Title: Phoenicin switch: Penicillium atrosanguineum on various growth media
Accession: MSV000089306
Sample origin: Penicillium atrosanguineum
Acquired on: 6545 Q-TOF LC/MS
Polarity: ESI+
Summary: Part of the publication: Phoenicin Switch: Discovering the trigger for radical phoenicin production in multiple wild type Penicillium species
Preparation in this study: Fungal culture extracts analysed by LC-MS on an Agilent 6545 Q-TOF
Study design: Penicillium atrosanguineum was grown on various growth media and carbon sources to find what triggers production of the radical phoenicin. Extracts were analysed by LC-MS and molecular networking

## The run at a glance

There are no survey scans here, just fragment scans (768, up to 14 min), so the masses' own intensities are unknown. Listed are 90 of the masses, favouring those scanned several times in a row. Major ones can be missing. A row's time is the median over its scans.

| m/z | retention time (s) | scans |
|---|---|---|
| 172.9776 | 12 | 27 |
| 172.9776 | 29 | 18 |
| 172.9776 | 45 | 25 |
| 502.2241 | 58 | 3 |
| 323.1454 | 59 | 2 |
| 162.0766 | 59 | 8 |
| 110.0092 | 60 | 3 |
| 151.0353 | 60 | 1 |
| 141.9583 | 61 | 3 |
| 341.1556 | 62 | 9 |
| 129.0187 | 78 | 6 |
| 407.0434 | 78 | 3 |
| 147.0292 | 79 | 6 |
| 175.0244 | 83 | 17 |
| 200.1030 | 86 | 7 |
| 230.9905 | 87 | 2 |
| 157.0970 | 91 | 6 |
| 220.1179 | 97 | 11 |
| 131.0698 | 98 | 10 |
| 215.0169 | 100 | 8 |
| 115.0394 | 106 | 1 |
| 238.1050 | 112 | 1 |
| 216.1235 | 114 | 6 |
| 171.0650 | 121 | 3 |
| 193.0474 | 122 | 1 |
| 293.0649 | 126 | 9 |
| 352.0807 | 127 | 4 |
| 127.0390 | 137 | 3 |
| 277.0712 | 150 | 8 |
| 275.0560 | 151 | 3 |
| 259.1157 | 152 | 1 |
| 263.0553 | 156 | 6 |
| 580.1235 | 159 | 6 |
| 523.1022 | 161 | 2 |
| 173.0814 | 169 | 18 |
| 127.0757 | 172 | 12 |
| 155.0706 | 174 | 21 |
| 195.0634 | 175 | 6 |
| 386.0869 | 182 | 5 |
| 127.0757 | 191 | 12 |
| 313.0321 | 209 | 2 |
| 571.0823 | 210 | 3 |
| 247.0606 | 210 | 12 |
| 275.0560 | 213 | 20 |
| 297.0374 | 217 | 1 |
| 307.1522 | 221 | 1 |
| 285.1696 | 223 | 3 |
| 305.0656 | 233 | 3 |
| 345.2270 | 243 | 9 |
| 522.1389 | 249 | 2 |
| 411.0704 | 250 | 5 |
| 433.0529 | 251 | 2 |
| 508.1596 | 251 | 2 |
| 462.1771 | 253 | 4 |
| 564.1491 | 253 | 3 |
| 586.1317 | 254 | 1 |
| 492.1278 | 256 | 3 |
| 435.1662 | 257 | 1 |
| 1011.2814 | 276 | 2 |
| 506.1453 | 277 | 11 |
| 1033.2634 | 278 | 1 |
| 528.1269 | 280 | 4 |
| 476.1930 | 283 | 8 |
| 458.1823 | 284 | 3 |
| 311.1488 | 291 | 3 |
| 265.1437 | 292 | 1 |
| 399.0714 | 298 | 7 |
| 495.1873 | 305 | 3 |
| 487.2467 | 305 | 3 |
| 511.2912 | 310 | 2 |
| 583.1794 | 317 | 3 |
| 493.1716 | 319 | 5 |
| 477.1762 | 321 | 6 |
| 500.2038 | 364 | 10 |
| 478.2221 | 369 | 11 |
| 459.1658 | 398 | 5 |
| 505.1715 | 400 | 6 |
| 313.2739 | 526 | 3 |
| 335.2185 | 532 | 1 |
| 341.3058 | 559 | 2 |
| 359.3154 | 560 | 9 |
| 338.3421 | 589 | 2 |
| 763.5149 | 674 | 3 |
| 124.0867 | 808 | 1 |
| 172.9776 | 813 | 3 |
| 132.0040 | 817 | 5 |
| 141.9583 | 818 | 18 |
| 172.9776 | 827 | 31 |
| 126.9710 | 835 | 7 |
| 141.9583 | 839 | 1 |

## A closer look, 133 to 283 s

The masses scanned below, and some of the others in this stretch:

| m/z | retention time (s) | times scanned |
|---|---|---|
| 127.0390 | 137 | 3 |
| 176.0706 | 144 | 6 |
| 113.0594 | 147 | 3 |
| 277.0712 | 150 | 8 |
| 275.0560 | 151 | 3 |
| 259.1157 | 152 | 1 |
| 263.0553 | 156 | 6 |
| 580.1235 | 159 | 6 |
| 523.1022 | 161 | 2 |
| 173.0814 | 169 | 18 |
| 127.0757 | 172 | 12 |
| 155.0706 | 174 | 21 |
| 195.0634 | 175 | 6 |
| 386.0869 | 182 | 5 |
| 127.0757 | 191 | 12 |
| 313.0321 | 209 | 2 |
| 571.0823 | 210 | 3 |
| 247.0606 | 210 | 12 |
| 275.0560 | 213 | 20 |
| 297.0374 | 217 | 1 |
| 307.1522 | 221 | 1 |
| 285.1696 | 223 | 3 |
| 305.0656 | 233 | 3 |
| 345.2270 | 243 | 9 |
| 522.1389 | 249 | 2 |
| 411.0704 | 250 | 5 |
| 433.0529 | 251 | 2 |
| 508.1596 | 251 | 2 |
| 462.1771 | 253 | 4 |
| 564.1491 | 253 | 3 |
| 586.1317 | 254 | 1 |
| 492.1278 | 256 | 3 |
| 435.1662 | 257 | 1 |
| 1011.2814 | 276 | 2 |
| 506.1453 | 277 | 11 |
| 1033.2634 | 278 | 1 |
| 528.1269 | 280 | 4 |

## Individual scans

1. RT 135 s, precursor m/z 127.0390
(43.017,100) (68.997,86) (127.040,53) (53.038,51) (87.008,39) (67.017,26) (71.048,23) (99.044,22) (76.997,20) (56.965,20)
Composition C6H7O3+; not identified further. Class: Pyrans.
Peak assignments:
  m/z 127.040 C6H7O3+ (precursor)
  m/z 99.044 C5H7O2+ (loss of CO)
  m/z 87.008 C3H3O3+ (loss of C3H4)
  m/z 71.048 C4H7O+ (loss of C2O2)
  m/z 68.997 C3HO2+ (loss of C3H6O)
  m/z 67.017 C4H3O+ (loss of C2H4O2)
  m/z 53.038 C4H5+ (loss of C2H2O3)
  m/z 43.017 C2H3O+ (loss of C4H4O2)

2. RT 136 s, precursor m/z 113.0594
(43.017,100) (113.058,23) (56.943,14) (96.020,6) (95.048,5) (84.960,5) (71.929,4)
Likely formula C6H8O2 ([M+H]+, ion C6H9O2+).
Peak assignments:
  m/z 95.048 C6H7O+ (loss of H2O)
  m/z 43.017 C2H3O+ (loss of C4H6O)
Structure candidates for C6H8O2 [M+H]+, most likely first:
  Parasorbic acid, CC1CC=CC(=O)O1, p=29%
  none of these, p=71%

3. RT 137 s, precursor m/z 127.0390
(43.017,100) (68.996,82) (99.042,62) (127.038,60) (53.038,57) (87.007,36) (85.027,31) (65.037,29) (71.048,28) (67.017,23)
Composition C6H7O3+; not identified further. A better scan would help confirm this.
Peak assignments:
  m/z 127.038 C6H7O3+ (precursor)
  m/z 87.007 C3H3O3+ (loss of C3H4)
  m/z 68.996 C3HO2+ (loss of C3H6O)
  m/z 67.017 C4H3O+ (loss of C2H4O2)
  m/z 53.038 C4H5+ (loss of C2H2O3)
  m/z 43.017 C2H3O+ (loss of C4H4O2)

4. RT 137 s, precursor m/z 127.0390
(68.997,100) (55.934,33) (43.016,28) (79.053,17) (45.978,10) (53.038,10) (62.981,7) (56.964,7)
Composition C6H7O3+; not identified further. A better scan would help confirm this.
Peak assignments:
  m/z 68.997 C3HO2+ (loss of C3H6O)
  m/z 53.038 C4H5+ (loss of C2H2O3)

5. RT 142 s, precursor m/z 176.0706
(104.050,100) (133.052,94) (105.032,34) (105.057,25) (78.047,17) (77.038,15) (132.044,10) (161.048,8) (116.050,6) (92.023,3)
Likely formula C10H9NO2 ([M+H]+, ion C10H10NO2+).
Peak assignments:
  m/z 133.052 C8H7NO+•
  m/z 132.044 C8H6NO+ (loss of C2H4O)
  m/z 116.050 C8H6N+ (loss of C2H4O2)
  m/z 105.057 C7H7N+•
  m/z 105.032 C7H5O+ (loss of C3H5NO)
  m/z 104.050 C7H6N+ (loss of C3H4O2)
  m/z 78.047 C6H6+•
  m/z 77.038 C6H5+ (loss of C4H5NO2)

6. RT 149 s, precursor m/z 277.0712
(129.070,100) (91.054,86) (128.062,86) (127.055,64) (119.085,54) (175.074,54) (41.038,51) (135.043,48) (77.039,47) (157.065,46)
Likely formula C14H12O6 ([M+H]+, ion C14H13O6+).
Peak assignments:
  m/z 157.065 C11H9O+
  m/z 135.043 C8H7O2+
  m/z 129.070 C10H9+
  m/z 128.062 C10H8+•
  m/z 127.055 C10H7+
  m/z 91.054 C7H7+
  m/z 77.039 C6H5+
  m/z 41.038 C3H5+

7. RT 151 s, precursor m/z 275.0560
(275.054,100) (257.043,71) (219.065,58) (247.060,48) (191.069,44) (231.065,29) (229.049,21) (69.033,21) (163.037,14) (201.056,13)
Ion formula probably C14H11O6+.
Peak assignments:
  m/z 275.054 C14H11O6+ (precursor)
  m/z 257.043 C14H9O5+ (loss of H2O)
  m/z 247.060 C13H11O5+ (loss of CO)
  m/z 231.065 C13H11O4+ (loss of CO2)
  m/z 229.049 C13H9O4+ (loss of CH2O2)
  m/z 219.065 C12H11O4+ (loss of C2O2)
  m/z 191.069 C11H11O3+ (loss of C3O3)
  m/z 69.033 C4H5O+
Structure candidates for C14H10O6 [M+H]+, most likely first:
  3,4,8,9-tetrahydroxy-1-methylbenzo[c]chromen-6-one, Cc1cc(O)c(O)c2oc(=O)c3cc(O)c(O)cc3c12, p=6%
  3,4,9,10-tetrahydroxy-8-methylbenzo[c]chromen-6-one, Cc1cc2c(=O)oc3c(O)c(O)ccc3c2c(O)c1O, p=4%
  1,2,3-trihydroxy-6-methoxyxanthen-9-one, COc1ccc2c(=O)c3c(O)c(O)c(O)cc3oc2c1, p=4%
  none of these, p=86%

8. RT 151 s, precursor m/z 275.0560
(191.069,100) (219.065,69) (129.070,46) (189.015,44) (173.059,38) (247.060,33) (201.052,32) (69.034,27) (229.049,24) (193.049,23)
Likely metal adduct ion.

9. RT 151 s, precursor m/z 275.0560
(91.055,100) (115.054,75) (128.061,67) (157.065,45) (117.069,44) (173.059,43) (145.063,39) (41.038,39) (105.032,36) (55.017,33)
Ion formula probably C14H11O6+.
Peak assignments:
  m/z 173.059 C11H9O2+
  m/z 157.065 C11H9O+
  m/z 128.061 C10H8+•
  m/z 115.054 C9H7+
  m/z 91.055 C7H7+
  m/z 55.017 C3H3O+
  m/z 41.038 C3H5+

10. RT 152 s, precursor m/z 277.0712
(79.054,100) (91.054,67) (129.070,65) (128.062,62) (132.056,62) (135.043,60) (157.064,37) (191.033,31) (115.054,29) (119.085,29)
Likely formula C14H12O6 ([M+H]+, ion C14H13O6+).
Peak assignments:
  m/z 191.033 C10H7O4+ (loss of C4H6O2)
  m/z 157.064 C11H9O+
  m/z 135.043 C8H7O2+
  m/z 132.056 C9H8O+•
  m/z 129.070 C10H9+
  m/z 128.062 C10H8+•
  m/z 115.054 C9H7+
  m/z 91.054 C7H7+
  m/z 79.054 C6H7+

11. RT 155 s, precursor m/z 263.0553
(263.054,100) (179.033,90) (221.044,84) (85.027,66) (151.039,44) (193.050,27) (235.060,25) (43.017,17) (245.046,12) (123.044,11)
Likely formula C13H10O6 ([M+H]+, ion C13H11O6+).
Peak assignments:
  m/z 263.054 C13H11O6+ (precursor)
  m/z 235.060 C12H11O5+ (loss of CO)
  m/z 221.044 C11H9O5+ (loss of C2H2O)
  m/z 193.050 C10H9O4+ (loss of C3H2O2)
  m/z 179.033 C9H7O4+ (loss of C4H4O2)
  m/z 151.039 C8H7O3+
  m/z 123.044 C7H7O2+
  m/z 85.027 C4H5O2+
  m/z 43.017 C2H3O+
Structure candidates for C13H10O6 [M+H]+, most likely first:
  CC1=CC(=O)C(=Cc2c(O)cc(C)oc2=O)C(=O)O1, p=34%
  Erubescenschromone A, CC1=CC(=O)C2(COc3cc(O)c(O)cc3C2=O)O1, p=6%
  none of these, p=60%

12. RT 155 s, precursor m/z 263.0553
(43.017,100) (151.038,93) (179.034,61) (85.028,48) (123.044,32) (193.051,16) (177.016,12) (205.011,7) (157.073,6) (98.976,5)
Likely formula C13H10O6 ([M+H]+, ion C13H11O6+).
Peak assignments:
  m/z 179.034 C9H7O4+ (loss of C4H4O2)
  m/z 151.038 C8H7O3+
  m/z 123.044 C7H7O2+
  m/z 85.028 C4H5O2+
  m/z 43.017 C2H3O+
Structure candidates for C13H10O6 [M+H]+, most likely first:
  CC1=CC(=O)C(=Cc2c(O)cc(C)oc2=O)C(=O)O1, p=24%
  Erubescenschromone A, CC1=CC(=O)C2(COc3cc(O)c(O)cc3C2=O)O1, p=5%
  none of these, p=71%

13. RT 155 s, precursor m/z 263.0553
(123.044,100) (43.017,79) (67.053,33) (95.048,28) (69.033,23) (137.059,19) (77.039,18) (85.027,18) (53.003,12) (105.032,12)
Ion formula probably C13H11O6+.
Peak assignments:
  m/z 123.044 C7H7O2+
  m/z 95.048 C6H7O+
  m/z 77.039 C6H5+
  m/z 69.033 C4H5O+
  m/z 67.053 C5H7+
  m/z 53.003 C3HO+
  m/z 43.017 C2H3O+
Structure candidates for C13H10O6 [M+H]+, most likely first:
  CC1=CC(=O)C(=Cc2c(O)cc(C)oc2=O)C(=O)O1, p=30%
  none of these, p=70%

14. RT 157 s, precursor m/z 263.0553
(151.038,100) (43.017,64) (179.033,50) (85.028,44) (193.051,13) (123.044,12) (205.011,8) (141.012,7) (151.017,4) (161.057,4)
Likely formula C13H10O6 ([M+H]+, ion C13H11O6+).
Peak assignments:
  m/z 179.033 C9H7O4+ (loss of C4H4O2)
  m/z 151.038 C8H7O3+
  m/z 123.044 C7H7O2+
  m/z 85.028 C4H5O2+
  m/z 43.017 C2H3O+
Structure candidates for C13H10O6 [M+H]+, most likely first:
  CC1=CC(=O)C(=Cc2c(O)cc(C)oc2=O)C(=O)O1, p=24%
  Erubescenschromone A, CC1=CC(=O)C2(COc3cc(O)c(O)cc3C2=O)O1, p=5%
  none of these, p=71%

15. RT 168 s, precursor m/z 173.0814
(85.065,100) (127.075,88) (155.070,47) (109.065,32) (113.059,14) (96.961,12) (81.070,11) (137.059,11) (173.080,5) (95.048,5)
Likely formula C8H12O4 ([M+H]+, ion C8H13O4+).
Peak assignments:
  m/z 173.080 C8H13O4+ (precursor)
  m/z 155.070 C8H11O3+ (loss of H2O)
  m/z 137.059 C8H9O2+ (loss of 2 H2O)
  m/z 127.075 C7H11O2+ (loss of CH2O2)
  m/z 113.059 C6H9O2+ (loss of C2H4O2)
  m/z 109.065 C7H9O+ (loss of CH2O2 + H2O)
  m/z 95.048 C6H7O+ (loss of C2H6O3)
  m/z 85.065 C5H9O+ (loss of C3H4O3)
  m/z 81.070 C6H9+ (loss of C2H4O4)

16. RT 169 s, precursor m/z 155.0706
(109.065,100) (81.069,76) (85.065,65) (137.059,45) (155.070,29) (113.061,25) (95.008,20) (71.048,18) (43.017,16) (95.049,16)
Composition C8H11O3+; not identified further.
Peak assignments:
  m/z 155.070 C8H11O3+ (precursor)
  m/z 137.059 C8H9O2+ (loss of H2O)
  m/z 109.065 C7H9O+ (loss of CH2O2)
  m/z 95.049 C6H7O+ (loss of C2H4O2)
  m/z 85.065 C5H9O+ (loss of C3H2O2)
  m/z 71.048 C4H7O+ (loss of C4H4O2)
  m/z 43.017 C2H3O+

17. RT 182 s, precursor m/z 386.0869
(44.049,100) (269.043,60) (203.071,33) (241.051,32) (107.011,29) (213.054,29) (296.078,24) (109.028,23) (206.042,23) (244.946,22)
Ion formula probably C19H16NO8+.
Peak assignments:
  m/z 269.043 C15H9O5+
  m/z 241.051 C14H9O4+
  m/z 213.054 C13H9O3+
  m/z 203.071 C12H11O3+
  m/z 109.028 C6H5O2+
  m/z 44.049 C2H6N+
Structure candidates for C19H15NO8 [M+H]+, most likely first:
  O=C(O)CN(CC(=O)O)Cc1cc2c(c(O)c1O)C(=O)c1ccccc1C2=O, p=10%
  O=C(CCCOc1c2occc2cc2ccc(=O)oc12)ON1C(=O)CCC1=O, p=4%
  none of these, p=86%

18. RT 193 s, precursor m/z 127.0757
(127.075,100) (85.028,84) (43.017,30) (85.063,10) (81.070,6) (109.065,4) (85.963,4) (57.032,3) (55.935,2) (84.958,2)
Likely formula C7H10O2 ([M+H]+, ion C7H11O2+).
Peak assignments:
  m/z 127.075 C7H11O2+ (precursor)
  m/z 109.065 C7H9O+ (loss of H2O)
  m/z 85.028 C4H5O2+ (loss of C3H6)
  m/z 81.070 C6H9+ (loss of CH2O2)
  m/z 57.032 C3H5O+ (loss of C4H6O)
  m/z 43.017 C2H3O+ (loss of C5H8O)
Structure candidates for C7H10O2 [M+H]+, most likely first:
  4-hydroxyhepta-3,5-dien-2-one, CC=CC(O)=CC(C)=O, p=15%
  2,6-dimethyl-2,3-dihydropyran-4-one, CC1=CC(=O)CC(C)O1, p=10%
  1-cyclopropylbutane-1,3-dione, CC(=O)CC(=O)C1CC1, p=5%
  2,5-dimethyl-2,3-dihydropyran-4-one, CC1=COC(C)CC1=O, p=5%
  none of these, p=65%

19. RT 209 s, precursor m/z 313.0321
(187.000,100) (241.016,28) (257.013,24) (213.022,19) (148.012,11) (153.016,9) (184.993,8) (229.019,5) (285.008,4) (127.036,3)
Ion formula probably C14H10NaO7+. A better scan would help confirm this.
Peak assignments:
  m/z 148.012 C6H5NaO3+•
Structure candidates for C14H10O7 [M+Na]+, most likely first:
  O=C(OCc1cc(=O)c(O)co1)c1ccc2c(c1)OCO2, p=8%
  (2-methyl-4-oxopyran-3-yl) 2-carboxyoxybenzoate, Cc1occc(=O)c1OC(=O)c1ccccc1OC(=O)O, p=5%
  none of these, p=87%

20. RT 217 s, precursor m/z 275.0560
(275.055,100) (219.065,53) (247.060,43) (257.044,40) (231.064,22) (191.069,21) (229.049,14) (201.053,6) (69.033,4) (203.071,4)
Likely formula C14H10O6 ([M+H]+, ion C14H11O6+).
Peak assignments:
  m/z 275.055 C14H11O6+ (precursor)
  m/z 257.044 C14H9O5+ (loss of H2O)
  m/z 247.060 C13H11O5+ (loss of CO)
  m/z 231.064 C13H11O4+ (loss of CO2)
  m/z 229.049 C13H9O4+ (loss of CH2O2)
  m/z 219.065 C12H11O4+ (loss of C2O2)
  m/z 203.071 C12H11O3+ (loss of C2O3)
  m/z 191.069 C11H11O3+ (loss of C3O3)
  m/z 69.033 C4H5O+
Structure candidates for C14H10O6 [M+H]+, most likely first:
  3,4,8,9-tetrahydroxy-1-methylbenzo[c]chromen-6-one, Cc1cc(O)c(O)c2oc(=O)c3cc(O)c(O)cc3c12, p=6%
  3,4,9,10-tetrahydroxy-8-methylbenzo[c]chromen-6-one, Cc1cc2c(=O)oc3c(O)c(O)ccc3c2c(O)c1O, p=4%
  1,2,3-trihydroxy-6-methoxyxanthen-9-one, COc1ccc2c(=O)c3c(O)c(O)c(O)cc3oc2c1, p=4%
  none of these, p=86%

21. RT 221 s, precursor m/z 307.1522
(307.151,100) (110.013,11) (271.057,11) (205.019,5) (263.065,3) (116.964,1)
Composition C15H24NaO5+; not identified further. This ion alone may not settle the call.

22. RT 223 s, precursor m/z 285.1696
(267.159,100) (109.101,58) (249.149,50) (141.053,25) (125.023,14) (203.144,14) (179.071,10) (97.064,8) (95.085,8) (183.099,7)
Likely formula C15H24O5 ([M+H]+, ion C15H25O5+).
Peak assignments:
  m/z 267.159 C15H23O4+ (loss of H2O)
  m/z 249.149 C15H21O3+ (loss of 2 H2O)
  m/z 203.144 C14H19O+
  m/z 125.023 C6H5O3+
  m/z 109.101 C8H13+
  m/z 97.064 C6H9O+
  m/z 95.085 C7H11+
Structure candidates for C15H24O5 [M+H]+, most likely first:
  6-(2,9-dihydroxynonyl)-4-hydroxy-3-methyl-2H-pyran-2-one, Cc1c(O)cc(CC(O)CCCCCCCO)oc1=O, p=23%
  none of these, p=77%

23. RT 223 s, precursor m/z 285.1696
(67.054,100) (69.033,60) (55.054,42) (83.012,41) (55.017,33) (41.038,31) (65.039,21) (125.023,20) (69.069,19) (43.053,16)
Likely formula C15H24O5 ([M+H]+, ion C15H25O5+).
Peak assignments:
  m/z 125.023 C6H5O3+
  m/z 83.012 C4H3O2+
  m/z 69.069 C5H9+
  m/z 69.033 C4H5O+
  m/z 67.054 C5H7+
  m/z 65.039 C5H5+
  m/z 55.054 C4H7+
  m/z 55.017 C3H3O+
  m/z 43.053 C3H7+
  m/z 41.038 C3H5+
Structure candidates for C15H24O5 [M+H]+, most likely first:
  6-(2,9-dihydroxynonyl)-4-hydroxy-3-methyl-2H-pyran-2-one, Cc1c(O)cc(CC(O)CCCCCCCO)oc1=O, p=13%
  none of these, p=87%

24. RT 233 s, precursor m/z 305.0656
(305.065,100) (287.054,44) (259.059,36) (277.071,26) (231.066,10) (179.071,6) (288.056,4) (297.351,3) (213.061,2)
Likely formula C15H12O7 ([M+H]+, ion C15H13O7+).
Peak assignments:
  m/z 305.065 C15H13O7+ (precursor)
  m/z 287.054 C15H11O6+ (loss of H2O)
  m/z 277.071 C14H13O6+ (loss of CO)
  m/z 259.059 C14H11O5+ (loss of CH2O2)
  m/z 231.066 C13H11O4+ (loss of C2H2O3)

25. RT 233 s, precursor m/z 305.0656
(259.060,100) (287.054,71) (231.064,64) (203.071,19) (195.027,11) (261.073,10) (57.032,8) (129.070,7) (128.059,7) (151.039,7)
Likely formula C15H12O7 ([M+H]+, ion C15H13O7+).
Peak assignments:
  m/z 287.054 C15H11O6+ (loss of H2O)
  m/z 259.060 C14H11O5+ (loss of CH2O2)
  m/z 231.064 C13H11O4+ (loss of C2H2O3)
  m/z 203.071 C12H11O3+
  m/z 151.039 C8H7O3+
  m/z 129.070 C10H9+
  m/z 57.032 C3H5O+
Structure candidates for C15H12O7 [M+H]+, most likely first:
  Taxifolin, O=C1c2c(O)cc(O)cc2OC(c2ccc(O)c(O)c2)C1O, p=12%
  none of these, p=88%

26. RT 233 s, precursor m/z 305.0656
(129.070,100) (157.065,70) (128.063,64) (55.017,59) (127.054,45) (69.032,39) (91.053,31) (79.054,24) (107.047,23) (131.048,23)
Ion formula probably C15H13O7+.
Peak assignments:
  m/z 157.065 C11H9O+
  m/z 131.048 C9H7O+
  m/z 129.070 C10H9+
  m/z 128.063 C10H8+•
  m/z 127.054 C10H7+
  m/z 91.053 C7H7+
  m/z 79.054 C6H7+
  m/z 55.017 C3H3O+

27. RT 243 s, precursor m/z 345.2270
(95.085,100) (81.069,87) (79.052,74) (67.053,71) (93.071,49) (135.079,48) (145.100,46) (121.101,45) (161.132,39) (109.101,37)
Likely formula C18H32O6 ([M+H]+, ion C18H33O6+). A better scan would help confirm this.
Peak assignments:
  m/z 161.132 C12H17+
  m/z 145.100 C11H13+
  m/z 121.101 C9H13+
  m/z 109.101 C8H13+
  m/z 95.085 C7H11+
  m/z 93.071 C7H9+
  m/z 81.069 C6H9+
  m/z 67.053 C5H7+
Structure candidates for C18H32O6 [M+H]+, most likely first:
  delta10-13-PhytoF, CCC1OC(C(O)C=CC(O)CCCCCCCC(=O)O)CC1O, p=12%
  FA 18:2+4O, CCC(O)C1CC(O)C(C=CC(O)CCCCCCCC(=O)O)O1, p=10%
  delta14-9-PhytoF, CCC(O)C=CC(O)C1CC(O)C(CCCCCCCC(=O)O)O1, p=9%
  none of these, p=69%

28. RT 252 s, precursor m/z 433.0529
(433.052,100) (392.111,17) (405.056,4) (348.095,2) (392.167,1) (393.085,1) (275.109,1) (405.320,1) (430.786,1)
Composition C21H14NaO9+; not identified further. This ion alone may not settle the call.

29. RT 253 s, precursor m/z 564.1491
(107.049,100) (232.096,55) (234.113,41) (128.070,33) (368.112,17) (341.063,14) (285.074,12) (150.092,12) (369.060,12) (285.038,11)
Candidate ion formulas, none certain: C29H26NO11+ 0.24. Small ions: 150.092 C9H12NO+.

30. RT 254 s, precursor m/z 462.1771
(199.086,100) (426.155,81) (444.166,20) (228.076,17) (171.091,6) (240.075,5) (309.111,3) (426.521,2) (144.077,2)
Likely formula C24H23N5O5 ([M+H]+, ion C24H24N5O5+). Class: Diazanaphthalenes.
Peak assignments:
  m/z 444.166 C24H22N5O4+ (loss of H2O)
  m/z 426.155 C24H20N5O3+ (loss of 2 H2O)
  m/z 240.075 C13H10N3O2+
  m/z 228.076 C12H10N3O2+
  m/z 199.086 C12H11N2O+
  m/z 171.091 C11H11N2+
Structure candidates for C24H23N5O5 [M+H]+, most likely first:
  3-hydroxyfumiquinazoline a, CC1NC2N(C1=O)c1ccccc1C2(O)CC1C(=O)NC(C)(O)c2nc3ccccc3c(=O)n21, p=18%
  none of these, p=82%

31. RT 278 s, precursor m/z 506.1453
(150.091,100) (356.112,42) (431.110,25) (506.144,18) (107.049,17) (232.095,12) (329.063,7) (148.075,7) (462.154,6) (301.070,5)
Ion formula probably C27H24NO9+.
Peak assignments:
  m/z 506.144 C27H24NO9+ (precursor)
  m/z 462.154 C26H24NO7+ (loss of CO2)
  m/z 431.110 C25H19O7+ (loss of C2H5NO2)
  m/z 356.112 C19H18NO6+
  m/z 329.063 C17H13O7+
  m/z 301.070 C16H13O6+
  m/z 232.095 C13H14NO3+
  m/z 150.091 C9H12NO+
  m/z 148.075 C9H10NO+
  m/z 107.049 C7H7O+

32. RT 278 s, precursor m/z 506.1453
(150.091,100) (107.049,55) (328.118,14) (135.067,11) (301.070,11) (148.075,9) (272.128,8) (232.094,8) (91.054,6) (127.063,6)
Candidate ion formulas, none certain: C27H24NO9+ 0.10. Small ions: 91.054 C7H7+.

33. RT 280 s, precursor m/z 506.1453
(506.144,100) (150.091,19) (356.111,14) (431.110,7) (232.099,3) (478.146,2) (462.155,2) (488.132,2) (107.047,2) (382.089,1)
Ion formula probably C27H24NO9+.
Peak assignments:
  m/z 506.144 C27H24NO9+ (precursor)
  m/z 488.132 C27H22NO8+ (loss of H2O)
  m/z 478.146 C26H24NO8+ (loss of CO)
  m/z 462.155 C26H24NO7+ (loss of CO2)
  m/z 431.110 C25H19O7+ (loss of C2H5NO2)
  m/z 382.089 C20H16NO7+
  m/z 356.111 C19H18NO6+
  m/z 150.091 C9H12NO+

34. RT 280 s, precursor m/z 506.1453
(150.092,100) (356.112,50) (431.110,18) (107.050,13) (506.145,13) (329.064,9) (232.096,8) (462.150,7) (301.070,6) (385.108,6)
Ion formula probably C27H24NO9+.
Peak assignments:
  m/z 506.145 C27H24NO9+ (precursor)
  m/z 431.110 C25H19O7+ (loss of C2H5NO2)
  m/z 385.108 C24H17O5+
  m/z 356.112 C19H18NO6+
  m/z 329.064 C17H13O7+
  m/z 301.070 C16H13O6+
  m/z 232.096 C13H14NO3+
  m/z 150.092 C9H12NO+
  m/z 107.050 C7H7O+

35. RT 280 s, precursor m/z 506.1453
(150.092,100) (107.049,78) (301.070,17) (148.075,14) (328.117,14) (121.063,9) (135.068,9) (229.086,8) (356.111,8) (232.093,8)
Small ions: 150.092 C9H12NO+, 107.049 C7H7O+.

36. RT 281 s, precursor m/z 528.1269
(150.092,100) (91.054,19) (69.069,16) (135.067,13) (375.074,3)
Candidate ion formulas, none certain: C29H22NO9+ 0.18. Small ions: 150.092 C9H12NO+, 91.054 C7H7+, 69.069 C5H9+. Possible markers: 91.054 (benzyl or tropylium).

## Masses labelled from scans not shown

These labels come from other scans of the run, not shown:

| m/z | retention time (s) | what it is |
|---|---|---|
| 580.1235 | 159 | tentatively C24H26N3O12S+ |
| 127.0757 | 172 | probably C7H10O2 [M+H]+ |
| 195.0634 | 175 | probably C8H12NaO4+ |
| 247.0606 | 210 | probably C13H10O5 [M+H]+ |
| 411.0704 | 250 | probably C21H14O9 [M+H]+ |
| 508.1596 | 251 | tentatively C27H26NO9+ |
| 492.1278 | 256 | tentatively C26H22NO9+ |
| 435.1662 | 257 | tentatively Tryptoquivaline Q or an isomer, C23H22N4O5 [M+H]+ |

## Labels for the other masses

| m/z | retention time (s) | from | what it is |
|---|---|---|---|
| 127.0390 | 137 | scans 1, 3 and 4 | C6H7O3+ |
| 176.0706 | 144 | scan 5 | probably C10H9NO2 [M+H]+ |
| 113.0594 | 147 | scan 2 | probably C6H8O2 [M+H]+ |
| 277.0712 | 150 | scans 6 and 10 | probably C14H12O6 [M+H]+ |
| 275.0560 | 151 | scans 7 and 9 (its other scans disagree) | tentatively C14H11O6+ |
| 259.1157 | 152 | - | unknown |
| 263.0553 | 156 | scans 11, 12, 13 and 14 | probably C13H10O6 [M+H]+ |
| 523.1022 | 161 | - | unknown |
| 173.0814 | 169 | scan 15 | probably C8H12O4 [M+H]+ |
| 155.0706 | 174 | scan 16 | C8H11O3+ |
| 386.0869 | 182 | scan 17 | tentatively C19H16NO8+ |
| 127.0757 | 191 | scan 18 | probably C7H10O2 [M+H]+ |
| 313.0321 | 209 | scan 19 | tentatively C14H10NaO7+ |
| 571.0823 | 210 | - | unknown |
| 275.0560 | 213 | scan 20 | probably C14H10O6 [M+H]+ |
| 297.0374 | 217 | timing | probably [M+Na]+ of the molecule that gives 275.0560 (C14H10O6) |
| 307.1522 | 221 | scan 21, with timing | probably [M+Na]+ of the molecule that gives 285.1696 (C15H24O5) |
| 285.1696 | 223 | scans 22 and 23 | probably C15H24O5 [M+H]+ |
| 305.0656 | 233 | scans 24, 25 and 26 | probably C15H12O7 [M+H]+ |
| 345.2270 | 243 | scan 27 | probably C18H32O6 [M+H]+ |
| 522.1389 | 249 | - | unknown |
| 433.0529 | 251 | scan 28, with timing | probably [M+Na]+ of the molecule that gives 411.0704 (C21H14O9) |
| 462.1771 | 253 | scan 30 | probably C24H23N5O5 [M+H]+ |
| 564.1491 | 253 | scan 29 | unknown |
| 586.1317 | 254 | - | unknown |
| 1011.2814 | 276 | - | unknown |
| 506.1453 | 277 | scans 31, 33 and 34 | tentatively C27H24NO9+ |
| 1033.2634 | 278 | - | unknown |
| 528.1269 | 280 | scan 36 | unknown |

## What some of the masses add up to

- At 213 s, 2 masses probably come from one molecule, C14H10O6: 275.0560 [M+H]+ and 297.0374 [M+Na]+.
- At 223 s, 2 masses probably come from one molecule, C15H24O5: 285.1696 [M+H]+ and 307.1522 [M+Na]+.
- At 250 s, 2 masses probably come from one molecule, C21H14O9: 411.0704 [M+H]+ and 433.0529 [M+Na]+.